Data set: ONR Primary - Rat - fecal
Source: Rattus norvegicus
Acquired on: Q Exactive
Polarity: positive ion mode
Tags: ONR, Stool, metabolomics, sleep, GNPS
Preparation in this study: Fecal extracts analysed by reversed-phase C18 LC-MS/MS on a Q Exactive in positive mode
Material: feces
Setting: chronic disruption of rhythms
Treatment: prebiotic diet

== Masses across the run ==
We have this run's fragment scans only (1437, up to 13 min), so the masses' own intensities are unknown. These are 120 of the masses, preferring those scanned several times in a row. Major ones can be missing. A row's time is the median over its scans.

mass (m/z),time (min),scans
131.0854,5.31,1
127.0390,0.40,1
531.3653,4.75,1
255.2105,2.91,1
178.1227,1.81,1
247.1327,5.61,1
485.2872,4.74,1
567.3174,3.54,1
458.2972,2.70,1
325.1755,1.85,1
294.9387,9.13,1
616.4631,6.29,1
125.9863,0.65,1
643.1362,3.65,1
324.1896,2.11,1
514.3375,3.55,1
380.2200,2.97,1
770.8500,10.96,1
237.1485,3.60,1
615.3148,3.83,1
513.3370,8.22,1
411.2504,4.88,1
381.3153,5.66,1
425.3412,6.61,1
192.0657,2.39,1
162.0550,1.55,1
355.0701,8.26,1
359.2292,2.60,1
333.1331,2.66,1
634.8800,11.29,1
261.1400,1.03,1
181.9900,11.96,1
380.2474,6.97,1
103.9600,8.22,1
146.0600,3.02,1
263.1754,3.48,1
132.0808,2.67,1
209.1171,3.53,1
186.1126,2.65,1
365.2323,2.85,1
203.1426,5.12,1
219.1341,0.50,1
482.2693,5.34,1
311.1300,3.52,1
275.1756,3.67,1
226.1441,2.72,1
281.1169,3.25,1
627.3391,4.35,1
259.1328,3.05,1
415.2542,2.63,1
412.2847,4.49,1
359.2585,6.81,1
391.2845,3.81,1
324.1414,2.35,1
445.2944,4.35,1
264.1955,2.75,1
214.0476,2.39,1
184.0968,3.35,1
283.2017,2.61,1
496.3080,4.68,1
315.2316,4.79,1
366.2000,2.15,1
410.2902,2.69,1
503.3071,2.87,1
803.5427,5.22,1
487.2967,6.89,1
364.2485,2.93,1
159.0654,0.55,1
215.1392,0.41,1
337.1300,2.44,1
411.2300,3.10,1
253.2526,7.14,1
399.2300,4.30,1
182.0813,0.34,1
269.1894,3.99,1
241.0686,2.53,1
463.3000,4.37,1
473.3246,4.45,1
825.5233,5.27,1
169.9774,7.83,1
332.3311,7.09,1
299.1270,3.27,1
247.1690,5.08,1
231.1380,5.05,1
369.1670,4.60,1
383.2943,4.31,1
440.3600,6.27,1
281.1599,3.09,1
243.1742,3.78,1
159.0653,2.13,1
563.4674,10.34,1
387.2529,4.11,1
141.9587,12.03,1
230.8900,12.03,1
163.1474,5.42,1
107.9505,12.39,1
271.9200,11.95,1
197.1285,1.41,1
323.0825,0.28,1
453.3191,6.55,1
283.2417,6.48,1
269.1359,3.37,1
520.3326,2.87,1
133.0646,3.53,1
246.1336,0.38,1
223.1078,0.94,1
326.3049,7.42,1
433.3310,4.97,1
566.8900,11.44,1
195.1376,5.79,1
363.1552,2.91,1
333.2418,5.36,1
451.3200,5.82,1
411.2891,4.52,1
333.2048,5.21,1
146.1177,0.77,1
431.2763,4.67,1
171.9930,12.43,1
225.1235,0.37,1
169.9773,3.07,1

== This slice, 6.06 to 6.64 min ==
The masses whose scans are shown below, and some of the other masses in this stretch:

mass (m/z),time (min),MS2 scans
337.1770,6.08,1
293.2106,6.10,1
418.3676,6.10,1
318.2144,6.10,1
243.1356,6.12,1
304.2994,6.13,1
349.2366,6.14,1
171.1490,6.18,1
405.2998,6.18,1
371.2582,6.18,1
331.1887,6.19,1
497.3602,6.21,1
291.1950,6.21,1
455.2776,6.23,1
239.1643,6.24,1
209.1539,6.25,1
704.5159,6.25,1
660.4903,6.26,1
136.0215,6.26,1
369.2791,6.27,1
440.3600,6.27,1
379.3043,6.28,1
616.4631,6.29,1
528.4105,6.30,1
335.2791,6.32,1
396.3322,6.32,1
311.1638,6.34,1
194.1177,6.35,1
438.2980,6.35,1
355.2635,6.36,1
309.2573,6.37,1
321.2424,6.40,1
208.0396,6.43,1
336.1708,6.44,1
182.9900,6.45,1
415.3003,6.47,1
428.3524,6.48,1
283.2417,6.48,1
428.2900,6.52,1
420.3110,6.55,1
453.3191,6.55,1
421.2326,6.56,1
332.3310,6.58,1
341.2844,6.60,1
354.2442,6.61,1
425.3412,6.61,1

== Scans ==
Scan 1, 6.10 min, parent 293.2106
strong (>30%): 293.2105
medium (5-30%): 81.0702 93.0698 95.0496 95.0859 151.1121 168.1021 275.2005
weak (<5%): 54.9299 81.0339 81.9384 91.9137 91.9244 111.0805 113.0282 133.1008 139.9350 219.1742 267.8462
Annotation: Composition C18H29O3+; not identified further.
Peak formulas, by exact mass: 293.2105 = C18H29O3+ precursor; 275.2005 = C18H27O2+ (loss of H2O); 219.1742 = C15H23O+ (loss of C3H6O2); 151.1121 = C10H15O+ (loss of C8H14O2); 133.1008 = C10H13+ (loss of C8H16O3); 111.0805 = C7H11O+ (loss of C11H18O2); 95.0859 = C7H11+ (loss of C11H18O3); 95.0496 = C6H7O+ (loss of C12H22O2); 93.0698 = C7H9+; 81.0702 = C6H9+; 81.0339 = C5H5O+

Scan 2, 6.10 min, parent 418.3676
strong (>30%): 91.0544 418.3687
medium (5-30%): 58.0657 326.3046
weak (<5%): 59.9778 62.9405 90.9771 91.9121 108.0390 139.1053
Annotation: Likely formula C27H48NO2 ([M]+, ion C27H48NO2+). Likely class: Benzene and substituted derivatives.
Peak formulas, by exact mass: 418.3687 = C27H48NO2+ precursor; 326.3046 = C20H40NO2+ (loss of C7H8); 91.0544 = C7H7+; 58.0657 = C3H8N+
Candidates for C27H48NO2 [M]+, with the chance of each: C[N+](C)(CCCCCCCCCCCCCCCCCC(=O)O)Cc1ccccc1 (in silico): 10%; Benzyl-(1-hexyloxycarbonyl-undecyl)-dimethyl-ammonium, CCCCCCCCCCC(C(=O)OCCCCCC)[N+](C)(C)Cc1ccccc1: 9%; COC(=O)CCCCCCCCCCCCCCCC[N+](C)(C)Cc1ccccc1 (in silico): 3%; other: 78%

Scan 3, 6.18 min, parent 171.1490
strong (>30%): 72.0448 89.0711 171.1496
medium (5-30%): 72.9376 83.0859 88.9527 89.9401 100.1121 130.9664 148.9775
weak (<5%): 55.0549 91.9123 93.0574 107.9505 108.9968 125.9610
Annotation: Composition C9H19N2O+; not identified further.
Peak formulas, by exact mass: 171.1496 = C9H19N2O+ precursor; 100.1121 = C6H14N+ (loss of C3H5NO); 89.0711 = C3H9N2O+ (loss of C6H10); 83.0859 = C6H11+ (loss of C3H8N2O); 72.0448 = C3H6NO+ (loss of C6H13N); 55.0549 = C4H7+ (loss of C5H12N2O)
Candidates for C9H18N2O [M+H]+, with the chance of each: 3-Cyclohexyl-1,1-dimethylurea, CN(C)C(=O)NC1CCCCC1: 37%; other: 63%

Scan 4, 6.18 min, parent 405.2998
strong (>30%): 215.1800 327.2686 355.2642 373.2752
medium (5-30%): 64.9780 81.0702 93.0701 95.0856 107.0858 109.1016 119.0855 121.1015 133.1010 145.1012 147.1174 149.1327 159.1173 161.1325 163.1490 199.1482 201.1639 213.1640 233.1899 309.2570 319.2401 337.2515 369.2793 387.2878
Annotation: [M+H]+ of C25H40O4. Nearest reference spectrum methyl (3alpha)-3-hydroxy-12-oxocholan-24-oate, COC(=O)CCC(C)C1CCC2C3CCC4CC(O)CCC4(C)C3CC(=O)C12C; the fit is partial, so an isomer is as likely. Compound class: Lipids and lipid-like molecules / Steroids and steroid derivatives.
Peak formulas, by exact mass: 387.2878 = C25H39O3+ (loss of H2O); 373.2752 = C24H37O3+ (loss of CH4O); 369.2793 = C25H37O2+ (loss of 2 H2O); 355.2642 = C24H35O2+; 337.2515 = C24H33O+; 327.2686 = C23H35O+ (loss of C2H6O3); 309.2570 = C23H33+; 215.1800 = C16H23+ (loss of C9H18O4); 213.1640 = C16H21+ (loss of C9H20O4); 201.1639 = C15H21+; 199.1482 = C15H19+; 163.1490 = C12H19+; 161.1325 = C12H17+; 159.1173 = C12H15+; 149.1327 = C11H17+; 147.1174 = C11H15+; 145.1012 = C11H13+; 133.1010 = C10H13+; 121.1015 = C9H13+; 119.0855 = C9H11+; 109.1016 = C8H13+; 107.0858 = C8H11+; 95.0856 = C7H11+; 93.0701 = C7H9+; 81.0702 = C6H9+

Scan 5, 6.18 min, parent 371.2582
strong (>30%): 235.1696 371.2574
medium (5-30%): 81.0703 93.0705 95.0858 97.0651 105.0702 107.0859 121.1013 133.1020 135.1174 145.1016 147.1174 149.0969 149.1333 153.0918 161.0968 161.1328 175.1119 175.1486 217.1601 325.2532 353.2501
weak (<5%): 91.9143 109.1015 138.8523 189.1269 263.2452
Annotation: Composition C24H35O3+; not identified further. Likely class: Steroids and steroid derivatives.
Peak formulas, by exact mass: 371.2574 = C24H35O3+ precursor; 353.2501 = C24H33O2+ (loss of H2O); 325.2532 = C23H33O+ (loss of CH2O2); 235.1696 = C15H23O2+ (loss of C9H12O); 217.1601 = C15H21O+ (loss of C9H14O2); 189.1269 = C13H17O+ (loss of C11H18O2); 175.1486 = C13H19+ (loss of C11H16O3); 175.1119 = C12H15O+ (loss of C12H20O2); 161.1328 = C12H17+; 161.0968 = C11H13O+; 153.0918 = C9H13O2+; 149.1333 = C11H17+; 149.0969 = C10H13O+; 147.1174 = C11H15+; 145.1016 = C11H13+; 135.1174 = C10H15+; 133.1020 = C10H13+; 121.1013 = C9H13+; 109.1015 = C8H13+; 107.0859 = C8H11+; 105.0702 = C8H9+; 97.0651 = C6H9O+; 95.0858 = C7H11+; 93.0705 = C7H9+; 81.0703 = C6H9+

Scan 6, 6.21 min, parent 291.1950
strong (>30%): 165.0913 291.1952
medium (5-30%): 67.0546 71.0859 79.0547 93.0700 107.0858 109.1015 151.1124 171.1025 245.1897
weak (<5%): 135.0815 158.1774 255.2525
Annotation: Composition C18H27O3+; not identified further.
Peak formulas, by exact mass: 291.1952 = C18H27O3+ precursor; 245.1897 = C17H25O+ (loss of CH2O2); 171.1025 = C9H15O3+ (loss of C9H12); 165.0913 = C10H13O2+ (loss of C8H14O); 151.1124 = C10H15O+ (loss of C8H12O2); 135.0815 = C9H11O+ (loss of C9H16O2); 109.1015 = C8H13+ (loss of C10H14O3); 107.0858 = C8H11+ (loss of C10H16O3); 93.0700 = C7H9+ (loss of C11H18O3); 79.0547 = C6H7+; 71.0859 = C5H11+; 67.0546 = C5H7+

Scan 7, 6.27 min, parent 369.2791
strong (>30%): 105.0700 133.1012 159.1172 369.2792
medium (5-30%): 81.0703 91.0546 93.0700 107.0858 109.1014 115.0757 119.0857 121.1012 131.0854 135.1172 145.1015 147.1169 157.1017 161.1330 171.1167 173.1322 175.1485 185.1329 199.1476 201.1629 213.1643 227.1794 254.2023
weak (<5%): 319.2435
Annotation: Composition C25H37O2+; not identified further. Likely class: Steroids and steroid derivatives.
Peak formulas, by exact mass: 369.2792 = C25H37O2+ precursor; 319.2435 = C24H31+; 227.1794 = C17H23+ (loss of C8H14O2); 213.1643 = C16H21+ (loss of C9H16O2); 201.1629 = C15H21+ (loss of C10H16O2); 199.1476 = C15H19+ (loss of C10H18O2); 185.1329 = C14H17+ (loss of C11H20O2); 175.1485 = C13H19+ (loss of C12H18O2); 173.1322 = C13H17+ (loss of C12H20O2); 171.1167 = C13H15+ (loss of C12H22O2); 161.1330 = C12H17+; 159.1172 = C12H15+; 157.1017 = C12H13+; 147.1169 = C11H15+; 145.1015 = C11H13+; 135.1172 = C10H15+; 133.1012 = C10H13+; 131.0854 = C10H11+; 121.1012 = C9H13+; 119.0857 = C9H11+; 115.0757 = C6H11O2+; 109.1014 = C8H13+; 107.0858 = C8H11+; 105.0700 = C8H9+; 93.0700 = C7H9+; 91.0546 = C7H7+; 81.0703 = C6H9+

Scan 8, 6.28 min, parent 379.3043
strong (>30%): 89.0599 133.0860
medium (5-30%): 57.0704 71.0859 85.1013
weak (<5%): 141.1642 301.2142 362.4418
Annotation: Composition C20H43O6+; not identified further. Likely class: Organooxygen compounds.
Peak formulas, by exact mass: 133.0860 = C6H13O3+; 89.0599 = C4H9O2+; 85.1013 = C6H13+; 71.0859 = C5H11+; 57.0704 = C4H9+

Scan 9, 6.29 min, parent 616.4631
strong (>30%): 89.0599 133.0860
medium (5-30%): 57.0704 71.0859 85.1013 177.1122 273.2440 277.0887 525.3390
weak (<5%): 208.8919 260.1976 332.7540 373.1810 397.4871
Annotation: Likely formula C30H62O11 ([M+NH4]+, ion C30H66NO11+). Likely class: Organooxygen compounds.
Peak formulas, by exact mass: 273.2440 = C16H33O3+; 177.1122 = C8H17O4+; 133.0860 = C6H13O3+; 89.0599 = C4H9O2+; 85.1013 = C6H13+; 71.0859 = C5H11+; 57.0704 = C4H9+
Candidates for C30H62O11 [M+NH4]+, with the chance of each: CCCCCCCCCCOCCOCCOCCOCCOCCOCCOCCOCCOCCOCCO: 48%; CC(C)CCCCCCCOCCOCCOCCOCCOCCOCCOCCOCCOCCOCCO (in silico): 3%; other: 49%

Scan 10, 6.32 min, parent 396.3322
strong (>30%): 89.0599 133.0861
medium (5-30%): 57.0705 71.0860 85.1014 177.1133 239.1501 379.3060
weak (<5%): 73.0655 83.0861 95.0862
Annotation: Tentatively 2-[2-[2-[2-(2-decoxyethoxy)ethoxy]ethoxy]ethoxy]ethanol, CCCCCCCCCCOCCOCCOCCOCCOCCO or a related isomer (C20H42O6, [M+NH4]+). Likely class: Organooxygen compounds.
Peak formulas, by exact mass: 379.3060 = C20H43O6+ (loss of NH3); 239.1501 = C10H23O6+ (loss of C10H23N); 177.1133 = C8H17O4+; 133.0861 = C6H13O3+; 89.0599 = C4H9O2+; 85.1014 = C6H13+; 71.0860 = C5H11+; 57.0705 = C4H9+

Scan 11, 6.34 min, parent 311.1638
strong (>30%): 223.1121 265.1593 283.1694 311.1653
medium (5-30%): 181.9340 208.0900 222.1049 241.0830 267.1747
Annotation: Composition C20H23O3+; not identified further.
Peak formulas, by exact mass: 311.1653 = C20H23O3+ precursor; 283.1694 = C19H23O2+ (loss of CO); 267.1747 = C19H23O+ (loss of CO2); 265.1593 = C19H21O+ (loss of CH2O2); 223.1121 = C16H15O+ (loss of C4H8O2); 222.1049 = C16H14O+•

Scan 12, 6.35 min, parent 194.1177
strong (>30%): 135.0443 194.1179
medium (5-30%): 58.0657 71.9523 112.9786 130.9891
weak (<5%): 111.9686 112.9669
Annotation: Composition C11H16NO2+; not identified further. May be an in-source fragment.
Peak formulas, by exact mass: 194.1179 = C11H16NO2+ precursor; 135.0443 = C8H7O2+ (loss of C3H9N); 58.0657 = C3H8N+ (loss of C8H8O2)

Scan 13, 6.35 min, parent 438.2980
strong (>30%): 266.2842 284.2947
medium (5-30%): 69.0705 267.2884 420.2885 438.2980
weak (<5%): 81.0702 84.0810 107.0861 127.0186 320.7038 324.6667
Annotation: Tentative: LPE O-16:1 (C21H44NO6P, [M+H]+). The chain is known only by its carbons and double bonds.
Peak formulas, by exact mass: 438.2980 = C21H45NO6P+ precursor; 420.2885 = C21H43NO5P+ (loss of H2O); 284.2947 = C18H38NO+ (loss of C3H7O5P); 266.2842 = C18H36N+ (loss of C3H9O6P); 84.0810 = C5H10N+; 81.0702 = C6H9+

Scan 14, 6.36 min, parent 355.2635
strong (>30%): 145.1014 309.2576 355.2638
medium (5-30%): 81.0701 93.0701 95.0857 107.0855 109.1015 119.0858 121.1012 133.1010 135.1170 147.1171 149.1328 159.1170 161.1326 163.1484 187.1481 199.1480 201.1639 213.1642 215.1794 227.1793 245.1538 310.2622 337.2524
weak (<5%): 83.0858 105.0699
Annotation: Composition C24H35O2+; not identified further. Likely class: Steroids and steroid derivatives.
Peak formulas, by exact mass: 355.2638 = C24H35O2+ precursor; 337.2524 = C24H33O+ (loss of H2O); 309.2576 = C23H33+ (loss of CH2O2); 245.1538 = C16H21O2+ (loss of C8H14); 227.1793 = C17H23+ (loss of C7H12O2); 215.1794 = C16H23+ (loss of C8H12O2); 213.1642 = C16H21+ (loss of C8H14O2); 201.1639 = C15H21+ (loss of C9H14O2); 199.1480 = C15H19+ (loss of C9H16O2); 187.1481 = C14H19+ (loss of C10H16O2); 163.1484 = C12H19+ (loss of C12H16O2); 161.1326 = C12H17+ (loss of C12H18O2); 159.1170 = C12H15+ (loss of C12H20O2); 149.1328 = C11H17+; 147.1171 = C11H15+; 145.1014 = C11H13+; 135.1170 = C10H15+; 133.1010 = C10H13+; 121.1012 = C9H13+; 119.0858 = C9H11+; 109.1015 = C8H13+; 107.0855 = C8H11+; 105.0699 = C8H9+; 95.0857 = C7H11+; 93.0701 = C7H9+; 83.0858 = C6H11+; 81.0701 = C6H9+

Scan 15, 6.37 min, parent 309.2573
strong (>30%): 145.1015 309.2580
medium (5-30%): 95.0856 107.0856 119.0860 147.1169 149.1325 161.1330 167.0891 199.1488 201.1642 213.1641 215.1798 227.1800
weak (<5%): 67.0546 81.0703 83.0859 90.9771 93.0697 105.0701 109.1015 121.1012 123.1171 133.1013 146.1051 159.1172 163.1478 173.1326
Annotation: Composition C23H33+; not identified further. May be an in-source fragment.
Peak formulas, by exact mass: 309.2580 = C23H33+ precursor; 227.1800 = C17H23+ (loss of C6H10); 215.1798 = C16H23+ (loss of C7H10); 213.1641 = C16H21+ (loss of C7H12); 201.1642 = C15H21+ (loss of C8H12); 199.1488 = C15H19+ (loss of C8H14); 163.1478 = C12H19+ (loss of C11H14); 161.1330 = C12H17+ (loss of C11H16); 159.1172 = C12H15+ (loss of C11H18); 149.1325 = C11H17+ (loss of C12H16); 147.1169 = C11H15+ (loss of C12H18); 145.1015 = C11H13+ (loss of C12H20); 133.1013 = C10H13+ (loss of C13H20); 121.1012 = C9H13+ (loss of C14H20); 119.0860 = C9H11+ (loss of C14H22); 109.1015 = C8H13+; 107.0856 = C8H11+; 105.0701 = C8H9+; 95.0856 = C7H11+; 93.0697 = C7H9+; 83.0859 = C6H11+; 81.0703 = C6H9+; 67.0546 = C5H7+

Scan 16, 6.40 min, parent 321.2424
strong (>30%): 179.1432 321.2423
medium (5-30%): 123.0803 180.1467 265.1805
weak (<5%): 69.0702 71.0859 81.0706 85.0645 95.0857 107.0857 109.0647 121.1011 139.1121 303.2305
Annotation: Composition C20H33O3+; not identified further.
Peak formulas, by exact mass: 321.2423 = C20H33O3+ precursor; 303.2305 = C20H31O2+ (loss of H2O); 265.1805 = C16H25O3+ (loss of C4H8); 179.1432 = C12H19O+ (loss of C8H14O2); 123.0803 = C8H11O+ (loss of C12H22O2); 121.1011 = C9H13+; 109.0647 = C7H9O+; 95.0857 = C7H11+

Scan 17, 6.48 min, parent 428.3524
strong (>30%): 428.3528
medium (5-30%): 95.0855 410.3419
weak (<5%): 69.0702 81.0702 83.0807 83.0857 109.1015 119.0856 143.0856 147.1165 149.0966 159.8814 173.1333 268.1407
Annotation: Ion formula probably C28H46NO2+.
Peak formulas, by exact mass: 428.3528 = C28H46NO2+ precursor; 410.3419 = C28H44NO+ (loss of H2O); 173.1333 = C13H17+; 149.0966 = C10H13O+; 147.1165 = C11H15+; 143.0856 = C11H11+; 119.0856 = C9H11+; 109.1015 = C8H13+; 95.0855 = C7H11+; 83.0857 = C6H11+; 81.0702 = C6H9+; 69.0702 = C5H9+
Candidates for C28H45NO2 [M+H]+, with the chance of each: C=C(CCC(C)C1CC(O)N=C2C3=C(CCC21C)C1(C)CCC(O)CC1CC3)C(C)C: 18%; NCCC(CCCCC=CCCC1CCCCC1)C(CCc1ccccc1)CC(=O)O: 9%; CCCCCCC=CCCCC1CCC(Cc2ccccc2)C(CC(=O)O)C1CCN: 9%; CC(C)CCCC(C)C1CCC2C3C(=O)CC4(C#N)CC(O)CCC4(C)C3CCC12C: 7%; C=C(CCC(C)C1CCN=C2C1(C)CCC13OC21CCC1CC(O)CCC13C)C(C)C (in silico): 3%; other: 54%

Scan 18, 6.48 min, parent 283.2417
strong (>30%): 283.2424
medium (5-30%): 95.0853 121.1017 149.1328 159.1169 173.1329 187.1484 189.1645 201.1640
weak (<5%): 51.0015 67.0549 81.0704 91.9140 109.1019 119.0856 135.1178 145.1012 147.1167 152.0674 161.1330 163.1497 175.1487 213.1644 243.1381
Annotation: Composition C21H31+; not identified further.
Peak formulas, by exact mass: 283.2424 = C21H31+ precursor; 213.1644 = C16H21+ (loss of C5H10); 201.1640 = C15H21+ (loss of C6H10); 189.1645 = C14H21+ (loss of C7H10); 187.1484 = C14H19+ (loss of C7H12); 175.1487 = C13H19+ (loss of C8H12); 173.1329 = C13H17+ (loss of C8H14); 161.1330 = C12H17+ (loss of C9H14); 159.1169 = C12H15+ (loss of C9H16); 149.1328 = C11H17+ (loss of C10H14); 147.1167 = C11H15+ (loss of C10H16); 145.1012 = C11H13+ (loss of C10H18); 135.1178 = C10H15+ (loss of C11H16); 121.1017 = C9H13+ (loss of C12H18); 119.0856 = C9H11+ (loss of C12H20); 109.1019 = C8H13+ (loss of C13H18); 95.0853 = C7H11+ (loss of C14H20); 81.0704 = C6H9+; 67.0549 = C5H7+
Candidates for C21H34O2 [M+H-2H2O]+, with the chance of each: C=CC1CCC2C3C(O)CC4CC(O)CCC4(C)C3CCC12C: 15%; C=CC1CCC2C3CCC4CC(O)CCC4(C)C3CC(O)C12C: 9%; other: 76%

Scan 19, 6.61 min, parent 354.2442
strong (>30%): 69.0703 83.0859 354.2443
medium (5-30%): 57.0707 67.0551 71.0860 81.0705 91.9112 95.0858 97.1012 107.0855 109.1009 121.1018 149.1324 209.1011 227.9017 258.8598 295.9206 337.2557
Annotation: Ion formula probably C23H32NO2+. A better scan would help confirm this.
Peak formulas, by exact mass: 354.2443 = C23H32NO2+ precursor; 149.1324 = C11H17+; 121.1018 = C9H13+; 109.1009 = C8H13+; 107.0855 = C8H11+; 97.1012 = C7H13+; 95.0858 = C7H11+; 83.0859 = C6H11+; 81.0705 = C6H9+; 71.0860 = C5H11+; 69.0703 = C5H9+; 67.0551 = C5H7+; 57.0707 = C4H9+

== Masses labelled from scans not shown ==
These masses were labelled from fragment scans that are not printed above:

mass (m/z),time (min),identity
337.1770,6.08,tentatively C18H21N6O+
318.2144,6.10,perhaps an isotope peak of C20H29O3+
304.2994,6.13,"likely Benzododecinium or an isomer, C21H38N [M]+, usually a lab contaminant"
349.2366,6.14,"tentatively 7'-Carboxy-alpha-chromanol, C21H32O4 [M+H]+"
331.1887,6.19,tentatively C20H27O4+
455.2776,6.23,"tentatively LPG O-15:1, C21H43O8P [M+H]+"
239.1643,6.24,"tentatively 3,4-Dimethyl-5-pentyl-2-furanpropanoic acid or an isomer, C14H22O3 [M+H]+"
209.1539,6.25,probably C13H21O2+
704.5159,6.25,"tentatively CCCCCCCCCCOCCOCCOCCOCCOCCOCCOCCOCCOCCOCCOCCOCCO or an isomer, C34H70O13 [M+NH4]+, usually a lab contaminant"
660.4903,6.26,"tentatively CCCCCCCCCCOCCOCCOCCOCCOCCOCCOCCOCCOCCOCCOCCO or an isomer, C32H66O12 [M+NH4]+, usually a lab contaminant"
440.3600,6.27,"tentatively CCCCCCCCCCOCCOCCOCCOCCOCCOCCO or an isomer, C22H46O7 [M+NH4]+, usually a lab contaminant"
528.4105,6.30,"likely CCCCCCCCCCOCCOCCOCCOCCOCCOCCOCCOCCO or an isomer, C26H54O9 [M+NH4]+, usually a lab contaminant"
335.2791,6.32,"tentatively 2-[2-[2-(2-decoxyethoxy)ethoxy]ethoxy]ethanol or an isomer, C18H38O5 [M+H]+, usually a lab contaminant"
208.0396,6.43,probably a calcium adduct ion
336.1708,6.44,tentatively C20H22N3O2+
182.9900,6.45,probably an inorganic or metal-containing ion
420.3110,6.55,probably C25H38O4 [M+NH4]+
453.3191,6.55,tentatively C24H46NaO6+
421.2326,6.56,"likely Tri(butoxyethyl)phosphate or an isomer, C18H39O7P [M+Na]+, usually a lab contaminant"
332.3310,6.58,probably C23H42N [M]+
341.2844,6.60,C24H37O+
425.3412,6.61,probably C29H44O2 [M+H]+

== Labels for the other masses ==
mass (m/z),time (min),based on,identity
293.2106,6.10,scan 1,C18H29O3+
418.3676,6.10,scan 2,probably C27H48NO2 [M]+
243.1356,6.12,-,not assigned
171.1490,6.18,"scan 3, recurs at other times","C9H19N2O+ (perhaps background, or a peak's tail)"
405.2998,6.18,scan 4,"tentatively methyl (3alpha)-3-hydroxy-12-oxocholan-24-oate or an isomer, C25H40O4 [M+H]+"
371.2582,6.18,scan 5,C24H35O3+
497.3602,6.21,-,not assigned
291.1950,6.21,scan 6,C18H27O3+
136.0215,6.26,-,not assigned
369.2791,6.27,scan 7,C25H37O2+
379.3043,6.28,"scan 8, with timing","probably [M+H]+ of the molecule that gives 396.3322 (C20H42O6), usually a lab contaminant"
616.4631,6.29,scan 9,"probably C30H62O11 [M+NH4]+, in a PEG-type series, so probably a contaminant"
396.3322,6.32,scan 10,"tentatively 2-[2-[2-[2-(2-decoxyethoxy)ethoxy]ethoxy]ethoxy]ethanol or an isomer, C20H42O6 [M+NH4]+, usually a lab contaminant"
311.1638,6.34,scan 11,C20H23O3+
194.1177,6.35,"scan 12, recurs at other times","C11H16NO2+ (perhaps background, or a peak's tail)"
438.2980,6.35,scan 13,"tentatively LPE O-16:1 or an isomer, C21H44NO6P [M+H]+"
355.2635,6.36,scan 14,C24H35O2+
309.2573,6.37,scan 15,probably C23H33+
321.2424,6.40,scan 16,C20H33O3+
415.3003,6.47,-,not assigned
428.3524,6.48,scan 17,tentatively C28H46NO2+
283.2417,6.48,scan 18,C21H31+
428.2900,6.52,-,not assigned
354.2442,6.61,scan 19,tentatively C23H32NO2+

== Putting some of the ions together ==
- At 6.32 min, 2 masses probably come from one molecule, tentatively 2-[2-[2-[2-(2-decoxyethoxy)ethoxy]ethoxy]ethoxy]ethanol or an isomer (C20H42O6), usually a lab contaminant: 396.3322 [M+NH4]+ and 379.3043 [M+H]+.